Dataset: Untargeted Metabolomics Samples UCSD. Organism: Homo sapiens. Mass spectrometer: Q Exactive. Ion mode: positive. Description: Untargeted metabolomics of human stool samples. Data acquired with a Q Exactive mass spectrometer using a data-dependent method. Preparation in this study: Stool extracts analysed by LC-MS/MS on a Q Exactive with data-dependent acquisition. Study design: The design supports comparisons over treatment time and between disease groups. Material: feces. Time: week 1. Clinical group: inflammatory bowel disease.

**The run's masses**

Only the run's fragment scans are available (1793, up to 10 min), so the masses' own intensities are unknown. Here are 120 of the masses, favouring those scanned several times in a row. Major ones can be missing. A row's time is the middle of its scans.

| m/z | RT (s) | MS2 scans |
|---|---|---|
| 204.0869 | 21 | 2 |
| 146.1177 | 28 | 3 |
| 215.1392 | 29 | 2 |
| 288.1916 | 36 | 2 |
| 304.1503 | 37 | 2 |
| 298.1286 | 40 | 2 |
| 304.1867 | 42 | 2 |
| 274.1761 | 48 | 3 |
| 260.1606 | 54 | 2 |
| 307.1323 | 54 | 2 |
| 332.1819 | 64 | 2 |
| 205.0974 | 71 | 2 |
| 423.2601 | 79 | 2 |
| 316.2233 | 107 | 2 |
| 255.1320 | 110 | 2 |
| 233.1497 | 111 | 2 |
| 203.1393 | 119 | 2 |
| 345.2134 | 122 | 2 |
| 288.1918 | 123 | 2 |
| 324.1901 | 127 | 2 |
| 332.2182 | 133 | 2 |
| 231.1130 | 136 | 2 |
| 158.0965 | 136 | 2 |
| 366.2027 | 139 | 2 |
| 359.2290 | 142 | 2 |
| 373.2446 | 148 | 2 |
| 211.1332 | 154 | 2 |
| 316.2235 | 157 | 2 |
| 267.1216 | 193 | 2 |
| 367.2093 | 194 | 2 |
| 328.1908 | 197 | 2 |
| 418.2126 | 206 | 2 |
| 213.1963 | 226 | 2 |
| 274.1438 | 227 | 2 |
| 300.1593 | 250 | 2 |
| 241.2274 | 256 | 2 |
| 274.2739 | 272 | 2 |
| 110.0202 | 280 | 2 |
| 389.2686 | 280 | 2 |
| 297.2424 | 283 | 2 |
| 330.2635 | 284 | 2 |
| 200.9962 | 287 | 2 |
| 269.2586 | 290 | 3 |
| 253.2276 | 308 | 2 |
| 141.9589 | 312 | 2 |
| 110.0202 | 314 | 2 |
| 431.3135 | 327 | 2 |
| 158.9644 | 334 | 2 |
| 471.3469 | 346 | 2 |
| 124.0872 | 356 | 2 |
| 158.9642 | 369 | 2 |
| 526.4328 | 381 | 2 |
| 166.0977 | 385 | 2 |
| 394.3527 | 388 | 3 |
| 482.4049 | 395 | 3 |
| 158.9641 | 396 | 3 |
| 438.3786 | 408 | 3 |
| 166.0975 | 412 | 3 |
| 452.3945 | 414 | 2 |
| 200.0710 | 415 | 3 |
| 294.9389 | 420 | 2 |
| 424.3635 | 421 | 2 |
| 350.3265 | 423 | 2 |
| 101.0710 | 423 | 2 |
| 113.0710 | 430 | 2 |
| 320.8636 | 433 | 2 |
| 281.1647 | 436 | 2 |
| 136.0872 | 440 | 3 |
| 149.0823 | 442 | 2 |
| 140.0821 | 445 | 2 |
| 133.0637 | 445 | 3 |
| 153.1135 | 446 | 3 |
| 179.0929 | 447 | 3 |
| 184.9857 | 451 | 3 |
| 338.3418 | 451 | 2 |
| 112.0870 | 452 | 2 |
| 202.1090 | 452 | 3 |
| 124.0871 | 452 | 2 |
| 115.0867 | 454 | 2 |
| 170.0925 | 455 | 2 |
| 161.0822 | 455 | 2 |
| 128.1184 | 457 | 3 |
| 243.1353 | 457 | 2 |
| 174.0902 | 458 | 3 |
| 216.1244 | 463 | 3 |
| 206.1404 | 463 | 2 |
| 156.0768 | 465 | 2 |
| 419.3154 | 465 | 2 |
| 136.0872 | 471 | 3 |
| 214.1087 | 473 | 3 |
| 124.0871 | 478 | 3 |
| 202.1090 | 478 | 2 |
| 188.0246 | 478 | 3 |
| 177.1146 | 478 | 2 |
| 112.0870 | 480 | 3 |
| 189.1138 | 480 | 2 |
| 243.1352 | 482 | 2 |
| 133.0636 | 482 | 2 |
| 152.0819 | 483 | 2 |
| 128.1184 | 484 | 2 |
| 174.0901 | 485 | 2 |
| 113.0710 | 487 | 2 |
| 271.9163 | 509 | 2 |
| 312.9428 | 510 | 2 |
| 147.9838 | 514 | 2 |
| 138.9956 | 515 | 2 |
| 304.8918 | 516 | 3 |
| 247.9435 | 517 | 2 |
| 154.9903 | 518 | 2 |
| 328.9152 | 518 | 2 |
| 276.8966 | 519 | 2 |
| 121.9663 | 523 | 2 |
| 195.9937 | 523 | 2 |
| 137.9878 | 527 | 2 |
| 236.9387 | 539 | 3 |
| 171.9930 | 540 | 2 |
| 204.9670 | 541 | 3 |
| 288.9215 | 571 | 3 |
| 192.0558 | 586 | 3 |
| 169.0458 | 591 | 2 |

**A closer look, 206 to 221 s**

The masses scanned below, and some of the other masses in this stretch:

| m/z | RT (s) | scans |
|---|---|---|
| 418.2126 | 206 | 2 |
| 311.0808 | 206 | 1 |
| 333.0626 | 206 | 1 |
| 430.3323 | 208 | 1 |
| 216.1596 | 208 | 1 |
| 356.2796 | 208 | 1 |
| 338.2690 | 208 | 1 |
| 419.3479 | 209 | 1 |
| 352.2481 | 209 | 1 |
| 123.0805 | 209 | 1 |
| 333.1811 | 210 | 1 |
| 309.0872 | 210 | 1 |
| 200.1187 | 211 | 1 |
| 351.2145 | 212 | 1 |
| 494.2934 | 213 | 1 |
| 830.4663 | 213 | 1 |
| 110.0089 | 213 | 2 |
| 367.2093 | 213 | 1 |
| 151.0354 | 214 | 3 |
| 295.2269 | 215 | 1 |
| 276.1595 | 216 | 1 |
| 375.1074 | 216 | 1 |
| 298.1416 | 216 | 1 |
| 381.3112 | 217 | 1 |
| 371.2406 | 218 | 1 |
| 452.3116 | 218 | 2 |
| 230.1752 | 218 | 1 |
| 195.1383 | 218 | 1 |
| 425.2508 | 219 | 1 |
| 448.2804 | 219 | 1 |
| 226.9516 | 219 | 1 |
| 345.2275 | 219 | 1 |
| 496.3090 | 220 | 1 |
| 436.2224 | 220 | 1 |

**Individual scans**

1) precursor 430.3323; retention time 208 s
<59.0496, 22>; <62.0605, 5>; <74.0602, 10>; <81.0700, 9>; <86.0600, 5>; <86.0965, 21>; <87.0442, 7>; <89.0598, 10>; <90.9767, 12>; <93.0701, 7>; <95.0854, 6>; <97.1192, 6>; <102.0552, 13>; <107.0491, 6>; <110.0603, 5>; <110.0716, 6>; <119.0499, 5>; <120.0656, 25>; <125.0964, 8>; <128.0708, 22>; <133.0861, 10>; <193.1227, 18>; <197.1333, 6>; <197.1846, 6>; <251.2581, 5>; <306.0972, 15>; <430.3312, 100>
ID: Tentative composition C27H44NO3+. Estimated probability 0.57.
Peak assignments: m/z 59.0496 C3H7O+ | m/z 62.0605 C2H8NO+ | m/z 74.0602 C3H8NO+ | m/z 81.0700 C6H9+ | m/z 86.0600 C4H8NO+ | m/z 86.0965 C5H12N+ | m/z 87.0442 C4H7O2+ | m/z 93.0701 C7H9+ | m/z 95.0854 C7H11+ | m/z 102.0552 C4H8NO2+ | m/z 107.0491 C7H7O+ | m/z 110.0603 C6H8NO+ | m/z 119.0499 C8H7O+ | m/z 120.0656 C4H10NO3+ | m/z 125.0964 C8H13O+ | m/z 128.0708 C6H10NO2+ | m/z 193.1227 C12H17O2+ | m/z 197.1333 C15H17+ | m/z 430.3312 C27H44NO3+ (precursor)

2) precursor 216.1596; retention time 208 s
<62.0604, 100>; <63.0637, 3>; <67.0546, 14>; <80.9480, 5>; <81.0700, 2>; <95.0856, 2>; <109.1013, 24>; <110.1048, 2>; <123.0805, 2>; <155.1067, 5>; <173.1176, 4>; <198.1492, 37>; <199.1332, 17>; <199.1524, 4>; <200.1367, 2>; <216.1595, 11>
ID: Composition C11H22NO3+; not identified further. Estimated probability 1.00. Class: Organonitrogen compounds.
Peak assignments: m/z 62.0604 C2H8NO+ | m/z 67.0546 C5H7+ | m/z 109.1013 C8H13+ | m/z 155.1067 C9H15O2+ | m/z 173.1176 C9H17O3+ | m/z 198.1492 C11H20NO2+ | m/z 199.1332 C11H19O3+ | m/z 216.1595 C11H22NO3+ (precursor)

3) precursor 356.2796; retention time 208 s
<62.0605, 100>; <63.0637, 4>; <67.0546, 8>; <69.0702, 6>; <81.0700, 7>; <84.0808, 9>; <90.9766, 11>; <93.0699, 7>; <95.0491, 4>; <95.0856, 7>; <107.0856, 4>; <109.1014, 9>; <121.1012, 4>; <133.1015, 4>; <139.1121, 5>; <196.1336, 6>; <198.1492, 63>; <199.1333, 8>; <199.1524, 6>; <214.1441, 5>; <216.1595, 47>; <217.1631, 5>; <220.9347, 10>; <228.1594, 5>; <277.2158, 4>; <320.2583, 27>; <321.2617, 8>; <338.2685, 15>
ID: Likely formula C20H37NO4 ([M+H]+, ion C20H38NO4+). Estimated probability 0.88.
Peak assignments: m/z 62.0605 C2H8NO+ | m/z 67.0546 C5H7+ | m/z 69.0702 C5H9+ | m/z 81.0700 C6H9+ | m/z 84.0808 C5H10N+ | m/z 93.0699 C7H9+ | m/z 95.0856 C7H11+ | m/z 107.0856 C8H11+ | m/z 109.1014 C8H13+ | m/z 139.1121 C9H15O+ | m/z 196.1336 C11H18NO2+ | m/z 198.1492 C11H20NO2+ | m/z 199.1333 C11H19O3+ | m/z 214.1441 C11H20NO3+ | m/z 216.1595 C11H22NO3+ | m/z 228.1594 C12H22NO3+ | m/z 277.2158 C18H29O2+ | m/z 320.2583 C20H34NO2+ | m/z 338.2685 C20H36NO3+

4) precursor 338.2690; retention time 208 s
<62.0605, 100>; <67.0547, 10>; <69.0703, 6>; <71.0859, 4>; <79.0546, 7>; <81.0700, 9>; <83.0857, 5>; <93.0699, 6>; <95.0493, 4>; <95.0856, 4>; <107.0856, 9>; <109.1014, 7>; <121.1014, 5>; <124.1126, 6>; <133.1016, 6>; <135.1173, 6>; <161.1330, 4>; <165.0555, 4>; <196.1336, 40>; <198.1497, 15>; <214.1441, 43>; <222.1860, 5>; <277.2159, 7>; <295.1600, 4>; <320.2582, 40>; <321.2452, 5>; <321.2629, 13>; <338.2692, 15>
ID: Comes out with scan 3, and the two masses fit one molecule, C20H37NO4, as [M+H]+ there and [M+H-H2O]+ here. So this ion is probably C20H36NO3+.
Peak assignments: m/z 62.0605 C2H8NO+ | m/z 67.0547 C5H7+ | m/z 69.0703 C5H9+ | m/z 79.0546 C6H7+ | m/z 81.0700 C6H9+ | m/z 83.0857 C6H11+ | m/z 93.0699 C7H9+ | m/z 95.0493 C6H7O+ | m/z 107.0856 C8H11+ | m/z 109.1014 C8H13+ | m/z 121.1014 C9H13+ | m/z 124.1126 C8H14N+ | m/z 133.1016 C10H13+ | m/z 135.1173 C10H15+ | m/z 165.0555 C9H9O3+ | m/z 196.1336 C11H18NO2+ | m/z 198.1497 C11H20NO2+ | m/z 214.1441 C11H20NO3+ | m/z 222.1860 C14H24NO+ | m/z 277.2159 C18H29O2+ | m/z 320.2582 C20H34NO2+ | m/z 338.2692 C20H36NO3+ (precursor)

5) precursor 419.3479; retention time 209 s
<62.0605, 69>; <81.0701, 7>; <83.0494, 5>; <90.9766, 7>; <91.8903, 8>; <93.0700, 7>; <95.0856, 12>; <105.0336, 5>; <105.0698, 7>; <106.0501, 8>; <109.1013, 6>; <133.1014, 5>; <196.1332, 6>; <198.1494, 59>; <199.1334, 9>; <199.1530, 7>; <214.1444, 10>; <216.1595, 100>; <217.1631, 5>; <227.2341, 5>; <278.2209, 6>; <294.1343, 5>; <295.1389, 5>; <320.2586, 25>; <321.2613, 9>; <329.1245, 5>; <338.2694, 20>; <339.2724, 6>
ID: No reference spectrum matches. Candidate ion formulas, none certain: C22H47N2O5+, score 0.27. By mass alone: 109.1013 C8H13+, 106.0501 C3H8NO3+, 105.0698 C8H9+, 95.0856 C7H11+, 93.0700 C7H9+, 81.0701 C6H9+, 62.0605 C2H8NO+.

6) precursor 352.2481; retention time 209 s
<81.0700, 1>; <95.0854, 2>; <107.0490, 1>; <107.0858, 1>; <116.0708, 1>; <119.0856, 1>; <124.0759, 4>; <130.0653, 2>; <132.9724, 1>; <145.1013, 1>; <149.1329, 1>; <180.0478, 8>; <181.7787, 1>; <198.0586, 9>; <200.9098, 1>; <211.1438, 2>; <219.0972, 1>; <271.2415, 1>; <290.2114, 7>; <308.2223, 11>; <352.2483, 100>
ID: Tentative composition C20H34NO4+. This scan alone may not settle the call. Estimated probability 0.80.
Peak assignments: m/z 81.0700 C6H9+ | m/z 95.0854 C7H11+ | m/z 107.0490 C7H7O+ | m/z 107.0858 C8H11+ | m/z 116.0708 C5H10NO2+ | m/z 119.0856 C9H11+ | m/z 124.0759 C7H10NO+ | m/z 130.0653 C9H8N+ | m/z 145.1013 C11H13+ | m/z 149.1329 C11H17+ | m/z 290.2114 C18H28NO2+ | m/z 308.2223 C18H30NO3+ | m/z 352.2483 C20H34NO4+ (precursor)

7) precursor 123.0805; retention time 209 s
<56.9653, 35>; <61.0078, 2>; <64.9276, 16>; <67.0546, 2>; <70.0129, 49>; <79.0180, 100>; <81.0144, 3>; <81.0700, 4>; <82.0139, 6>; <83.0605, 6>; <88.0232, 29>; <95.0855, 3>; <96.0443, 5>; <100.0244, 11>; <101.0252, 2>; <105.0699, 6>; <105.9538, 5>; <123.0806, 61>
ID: Likely formula C8H10O ([M+H]+, ion C8H11O+).

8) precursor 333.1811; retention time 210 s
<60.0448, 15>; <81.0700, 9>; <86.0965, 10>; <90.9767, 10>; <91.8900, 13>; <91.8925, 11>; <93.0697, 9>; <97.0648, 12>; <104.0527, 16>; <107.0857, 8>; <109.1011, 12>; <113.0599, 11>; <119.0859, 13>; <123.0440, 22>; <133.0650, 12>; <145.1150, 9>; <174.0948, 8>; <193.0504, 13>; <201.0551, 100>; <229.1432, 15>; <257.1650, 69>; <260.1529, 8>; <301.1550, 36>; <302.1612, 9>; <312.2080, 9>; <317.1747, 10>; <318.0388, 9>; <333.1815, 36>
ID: Tentative composition C18H25N2O4+. Estimated probability 0.57.
Peak assignments: m/z 60.0448 C2H6NO+ | m/z 81.0700 C6H9+ | m/z 86.0965 C5H12N+ | m/z 93.0697 C7H9+ | m/z 97.0648 C6H9O+ | m/z 107.0857 C8H11+ | m/z 109.1011 C8H13+ | m/z 113.0599 C6H9O2+ | m/z 119.0859 C9H11+ | m/z 123.0440 C7H7O2+ | m/z 133.0650 C9H9O+ | m/z 193.0504 C10H9O4+ | m/z 201.0551 C12H9O3+ | m/z 229.1432 C12H21O4+ | m/z 257.1650 C16H21N2O+ | m/z 301.1550 C17H21N2O3+ | m/z 333.1815 C18H25N2O4+ (precursor)

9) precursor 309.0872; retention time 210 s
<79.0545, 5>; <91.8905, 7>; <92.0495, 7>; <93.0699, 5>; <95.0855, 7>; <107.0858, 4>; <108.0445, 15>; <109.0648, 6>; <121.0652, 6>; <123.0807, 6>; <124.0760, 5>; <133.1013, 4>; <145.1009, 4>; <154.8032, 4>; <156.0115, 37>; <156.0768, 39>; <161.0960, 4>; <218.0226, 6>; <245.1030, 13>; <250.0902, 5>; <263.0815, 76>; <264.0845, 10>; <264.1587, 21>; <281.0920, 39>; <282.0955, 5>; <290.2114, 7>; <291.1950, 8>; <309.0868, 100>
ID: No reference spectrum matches. No confident formula. Mass differences fit CO to 281.0920, CH2O2 to 263.0815. By mass alone: 156.0768 C6H10N3O2+, 145.1009 C11H13+, 133.1013 C10H13+, 124.0760 C7H10NO+, 123.0807 C8H11O+, 121.0652 C8H9O+, 109.0648 C7H9O+, 108.0445 C6H6NO+, 107.0858 C8H11+, 95.0855 C7H11+, 93.0699 C7H9+, 92.0495 C6H6N+, 79.0545 C6H7+.

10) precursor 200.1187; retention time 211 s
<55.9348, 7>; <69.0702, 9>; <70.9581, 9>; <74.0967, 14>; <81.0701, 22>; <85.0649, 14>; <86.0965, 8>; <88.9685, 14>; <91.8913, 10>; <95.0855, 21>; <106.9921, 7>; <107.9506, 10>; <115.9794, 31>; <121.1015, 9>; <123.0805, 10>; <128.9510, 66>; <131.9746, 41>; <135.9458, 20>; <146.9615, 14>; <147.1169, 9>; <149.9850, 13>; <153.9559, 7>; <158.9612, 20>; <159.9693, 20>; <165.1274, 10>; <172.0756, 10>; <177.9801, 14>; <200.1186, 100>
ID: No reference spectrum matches. No confident formula. By mass alone: 165.1274 C11H17O+, 147.1169 C11H15+, 123.0805 C8H11O+, 121.1015 C9H13+, 95.0855 C7H11+, 86.0965 C5H12N+, 81.0701 C6H9+, 74.0967 C4H12N+, 69.0702 C5H9+.

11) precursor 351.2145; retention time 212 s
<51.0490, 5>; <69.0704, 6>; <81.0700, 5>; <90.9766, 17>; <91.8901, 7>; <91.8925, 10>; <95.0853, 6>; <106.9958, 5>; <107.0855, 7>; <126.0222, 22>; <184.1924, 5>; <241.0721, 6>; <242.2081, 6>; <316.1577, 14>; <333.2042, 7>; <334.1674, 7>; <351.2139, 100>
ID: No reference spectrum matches. No confident formula. Mass differences fit H2O to 333.2042. By mass alone: 107.0855 C8H11+, 95.0853 C7H11+, 81.0700 C6H9+, 69.0704 C5H9+.

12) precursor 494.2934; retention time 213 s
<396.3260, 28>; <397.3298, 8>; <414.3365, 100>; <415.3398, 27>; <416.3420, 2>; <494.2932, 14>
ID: Likely formula C27H43NO5S ([M+H]+, ion C27H44NO5S+). Estimated probability 0.81.
Peak assignments: m/z 396.3260 C27H42NO+ | m/z 414.3365 C27H44NO2+ | m/z 494.2932 C27H44NO5S+ (precursor)

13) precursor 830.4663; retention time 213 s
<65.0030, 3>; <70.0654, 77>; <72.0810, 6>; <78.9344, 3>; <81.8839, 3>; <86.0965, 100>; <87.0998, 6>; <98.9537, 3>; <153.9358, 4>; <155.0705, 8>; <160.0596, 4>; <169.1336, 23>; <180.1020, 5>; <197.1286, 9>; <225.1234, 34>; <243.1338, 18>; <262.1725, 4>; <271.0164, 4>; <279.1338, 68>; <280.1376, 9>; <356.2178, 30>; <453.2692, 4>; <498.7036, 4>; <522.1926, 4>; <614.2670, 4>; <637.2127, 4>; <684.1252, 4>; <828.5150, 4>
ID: Likely formula C41H63N7O11 ([M+H]+, ion C41H64N7O11+). Estimated probability 0.81.
Peak assignments: m/z 70.0654 C4H8N+ | m/z 72.0810 C4H10N+ | m/z 86.0965 C5H12N+ | m/z 155.0705 C8H11O3+ | m/z 169.1336 C9H17N2O+ | m/z 180.1020 C10H14NO2+ | m/z 197.1286 C10H17N2O2+ | m/z 225.1234 C11H17N2O3+ | m/z 243.1338 C11H19N2O4+ | m/z 279.1338 C14H19N2O4+ | m/z 356.2178 C17H30N3O5+ | m/z 453.2692 C21H41O10+

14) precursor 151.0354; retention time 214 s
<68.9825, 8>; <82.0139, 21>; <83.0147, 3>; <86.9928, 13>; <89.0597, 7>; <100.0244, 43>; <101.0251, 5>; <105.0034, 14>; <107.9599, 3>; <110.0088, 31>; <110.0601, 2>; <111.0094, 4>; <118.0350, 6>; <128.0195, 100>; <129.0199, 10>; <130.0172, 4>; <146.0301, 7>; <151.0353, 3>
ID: Reads as magnesium adduct ion (MgC5H7N2O2+). Estimated probability 0.79.

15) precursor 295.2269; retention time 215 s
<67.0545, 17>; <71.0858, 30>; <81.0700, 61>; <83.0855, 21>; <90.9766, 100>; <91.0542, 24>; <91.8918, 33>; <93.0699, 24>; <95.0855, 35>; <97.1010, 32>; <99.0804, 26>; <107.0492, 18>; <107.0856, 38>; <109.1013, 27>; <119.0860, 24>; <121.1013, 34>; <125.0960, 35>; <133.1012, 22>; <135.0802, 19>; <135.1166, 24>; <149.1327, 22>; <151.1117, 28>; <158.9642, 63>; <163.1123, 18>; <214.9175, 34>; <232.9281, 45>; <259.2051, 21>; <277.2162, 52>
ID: Likely formula C18H30O3 ([M+H]+, ion C18H31O3+). Estimated probability 0.85.
Peak assignments: m/z 67.0545 C5H7+ | m/z 71.0858 C5H11+ | m/z 81.0700 C6H9+ | m/z 83.0855 C6H11+ | m/z 91.0542 C7H7+ | m/z 93.0699 C7H9+ | m/z 95.0855 C7H11+ | m/z 97.1010 C7H13+ | m/z 99.0804 C6H11O+ | m/z 107.0492 C7H7O+ | m/z 107.0856 C8H11+ | m/z 109.1013 C8H13+ | m/z 119.0860 C9H11+ | m/z 121.1013 C9H13+ | m/z 125.0960 C8H13O+ | m/z 133.1012 C10H13+ | m/z 135.0802 C9H11O+ | m/z 135.1166 C10H15+ | m/z 149.1327 C11H17+ | m/z 151.1117 C10H15O+ | m/z 163.1123 C11H15O+ | m/z 259.2051 C18H27O+ | m/z 277.2162 C18H29O2+

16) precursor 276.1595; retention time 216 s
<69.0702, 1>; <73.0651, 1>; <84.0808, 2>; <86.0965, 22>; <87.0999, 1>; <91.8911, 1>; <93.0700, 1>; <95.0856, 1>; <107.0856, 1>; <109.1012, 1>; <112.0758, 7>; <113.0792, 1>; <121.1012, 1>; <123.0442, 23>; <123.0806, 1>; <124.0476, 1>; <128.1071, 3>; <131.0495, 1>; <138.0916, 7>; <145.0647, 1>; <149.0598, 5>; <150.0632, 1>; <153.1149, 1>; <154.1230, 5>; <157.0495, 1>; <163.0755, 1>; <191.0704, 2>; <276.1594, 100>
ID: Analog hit: Piperanine | O=C(C=CCCc1ccc2c(c1)OCO2)N1CCCCC1 | [M+H]+ | delta -12.0000 | -C. (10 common, 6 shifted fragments) Likely C16H21NO3, observed as [M+H]+. The formula is firmer than the structure.
Peak assignments: m/z 69.0702 C5H9+ | m/z 84.0808 C5H10N+ | m/z 86.0965 C5H12N+ | m/z 112.0758 C6H10NO+ | m/z 123.0442 C7H7O2+ | m/z 128.1071 C7H14NO+ | m/z 131.0495 C9H7O+ | m/z 138.0916 C8H12NO+ | m/z 145.0647 C10H9O+ | m/z 149.0598 C9H9O2+ | m/z 154.1230 C9H16NO+ | m/z 163.0755 C10H11O2+ | m/z 191.0704 C11H11O3+ | m/z 276.1594 C16H22NO3+ (precursor)

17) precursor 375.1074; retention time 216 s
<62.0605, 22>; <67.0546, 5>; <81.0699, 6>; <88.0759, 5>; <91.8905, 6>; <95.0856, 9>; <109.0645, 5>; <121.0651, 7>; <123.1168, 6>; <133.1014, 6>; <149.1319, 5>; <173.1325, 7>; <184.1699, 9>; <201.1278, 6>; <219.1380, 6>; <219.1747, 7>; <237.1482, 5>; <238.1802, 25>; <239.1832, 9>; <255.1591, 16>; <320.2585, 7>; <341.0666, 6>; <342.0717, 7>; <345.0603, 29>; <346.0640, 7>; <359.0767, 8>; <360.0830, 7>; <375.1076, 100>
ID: Tentative composition C19H19O8+.

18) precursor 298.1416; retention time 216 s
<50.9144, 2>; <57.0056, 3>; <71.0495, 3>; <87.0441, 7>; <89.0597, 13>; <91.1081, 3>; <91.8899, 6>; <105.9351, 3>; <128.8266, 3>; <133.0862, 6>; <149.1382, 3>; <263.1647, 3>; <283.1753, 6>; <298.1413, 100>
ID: Comes out with scan 16, and the two masses fit one molecule, C16H21NO3, as [M+H]+ there and [M+Na]+ here. The ion is then C16H21NNaO3+.

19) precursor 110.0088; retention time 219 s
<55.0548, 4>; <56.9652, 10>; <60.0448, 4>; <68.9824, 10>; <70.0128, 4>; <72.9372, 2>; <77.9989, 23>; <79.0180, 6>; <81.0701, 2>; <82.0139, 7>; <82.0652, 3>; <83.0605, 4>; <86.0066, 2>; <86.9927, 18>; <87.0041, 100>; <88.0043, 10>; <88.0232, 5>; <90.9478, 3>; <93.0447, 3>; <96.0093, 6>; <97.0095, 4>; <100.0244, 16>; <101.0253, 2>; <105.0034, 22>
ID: Reads as magnesium adduct ion (MgC3H4NO2+). Estimated probability 0.94.

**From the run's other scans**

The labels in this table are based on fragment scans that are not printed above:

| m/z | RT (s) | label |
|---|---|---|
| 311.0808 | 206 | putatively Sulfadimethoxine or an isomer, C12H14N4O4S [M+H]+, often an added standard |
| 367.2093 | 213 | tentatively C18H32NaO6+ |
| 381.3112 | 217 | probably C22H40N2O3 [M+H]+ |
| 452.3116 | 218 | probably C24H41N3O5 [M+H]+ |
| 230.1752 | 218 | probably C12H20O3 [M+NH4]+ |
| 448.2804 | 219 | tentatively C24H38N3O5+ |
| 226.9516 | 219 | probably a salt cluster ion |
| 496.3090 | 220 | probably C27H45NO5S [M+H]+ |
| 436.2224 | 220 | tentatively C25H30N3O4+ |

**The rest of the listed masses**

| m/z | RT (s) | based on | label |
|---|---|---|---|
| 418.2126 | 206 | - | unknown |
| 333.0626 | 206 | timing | probably [M+Na]+ of the molecule that gives 311.0808 (putatively Sulfadimethoxine or an isomer), often an added standard |
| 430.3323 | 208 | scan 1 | tentatively C27H44NO3+ |
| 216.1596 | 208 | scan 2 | C11H22NO3+ |
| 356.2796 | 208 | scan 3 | probably C20H37NO4 [M+H]+ |
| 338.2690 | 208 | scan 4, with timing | probably [M+H-H2O]+ of the molecule that gives 356.2796 (C20H37NO4) |
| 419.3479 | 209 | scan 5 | unknown |
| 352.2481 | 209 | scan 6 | tentatively C20H34NO4+ |
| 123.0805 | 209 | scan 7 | probably C8H10O [M+H]+ |
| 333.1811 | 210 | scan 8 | tentatively C18H25N2O4+ |
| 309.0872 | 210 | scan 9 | unknown |
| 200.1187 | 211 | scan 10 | unknown |
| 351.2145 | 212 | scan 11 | unknown |
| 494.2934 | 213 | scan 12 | probably C27H43NO5S [M+H]+ |
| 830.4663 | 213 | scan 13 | probably C41H63N7O11 [M+H]+ |
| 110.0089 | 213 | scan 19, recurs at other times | probably a magnesium adduct ion (perhaps background, or a peak's tail) |
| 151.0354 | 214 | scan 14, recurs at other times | probably a magnesium adduct ion (perhaps background, or a peak's tail) |
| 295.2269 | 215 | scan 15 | probably C18H30O3 [M+H]+ |
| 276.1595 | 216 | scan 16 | probably C16H21NO3 [M+H]+ |
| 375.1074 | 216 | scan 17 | tentatively C19H19O8+ |
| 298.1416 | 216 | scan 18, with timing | probably [M+Na]+ of the molecule that gives 276.1595 (C16H21NO3) |
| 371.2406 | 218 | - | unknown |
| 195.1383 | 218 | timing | probably [M+H-H2O]+ of the molecule that gives 230.1752 (C12H20O3) |
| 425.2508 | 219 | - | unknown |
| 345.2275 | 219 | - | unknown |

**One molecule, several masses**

- At 206 s, 2 masses probably come from one molecule, putatively Sulfadimethoxine or an isomer (C12H14N4O4S), often an added standard: 311.0808 [M+H]+ and 333.0626 [M+Na]+.
- At 208 s, 2 masses probably come from one molecule, C20H37NO4: 356.2796 [M+H]+ and 338.2690 [M+H-H2O]+.
- At 216 s, 2 masses probably come from one molecule, C16H21NO3: 276.1595 [M+H]+ and 298.1416 [M+Na]+.
- At 218 s, 2 masses probably come from one molecule, C12H20O3: 230.1752 [M+NH4]+ and 195.1383 [M+H-H2O]+.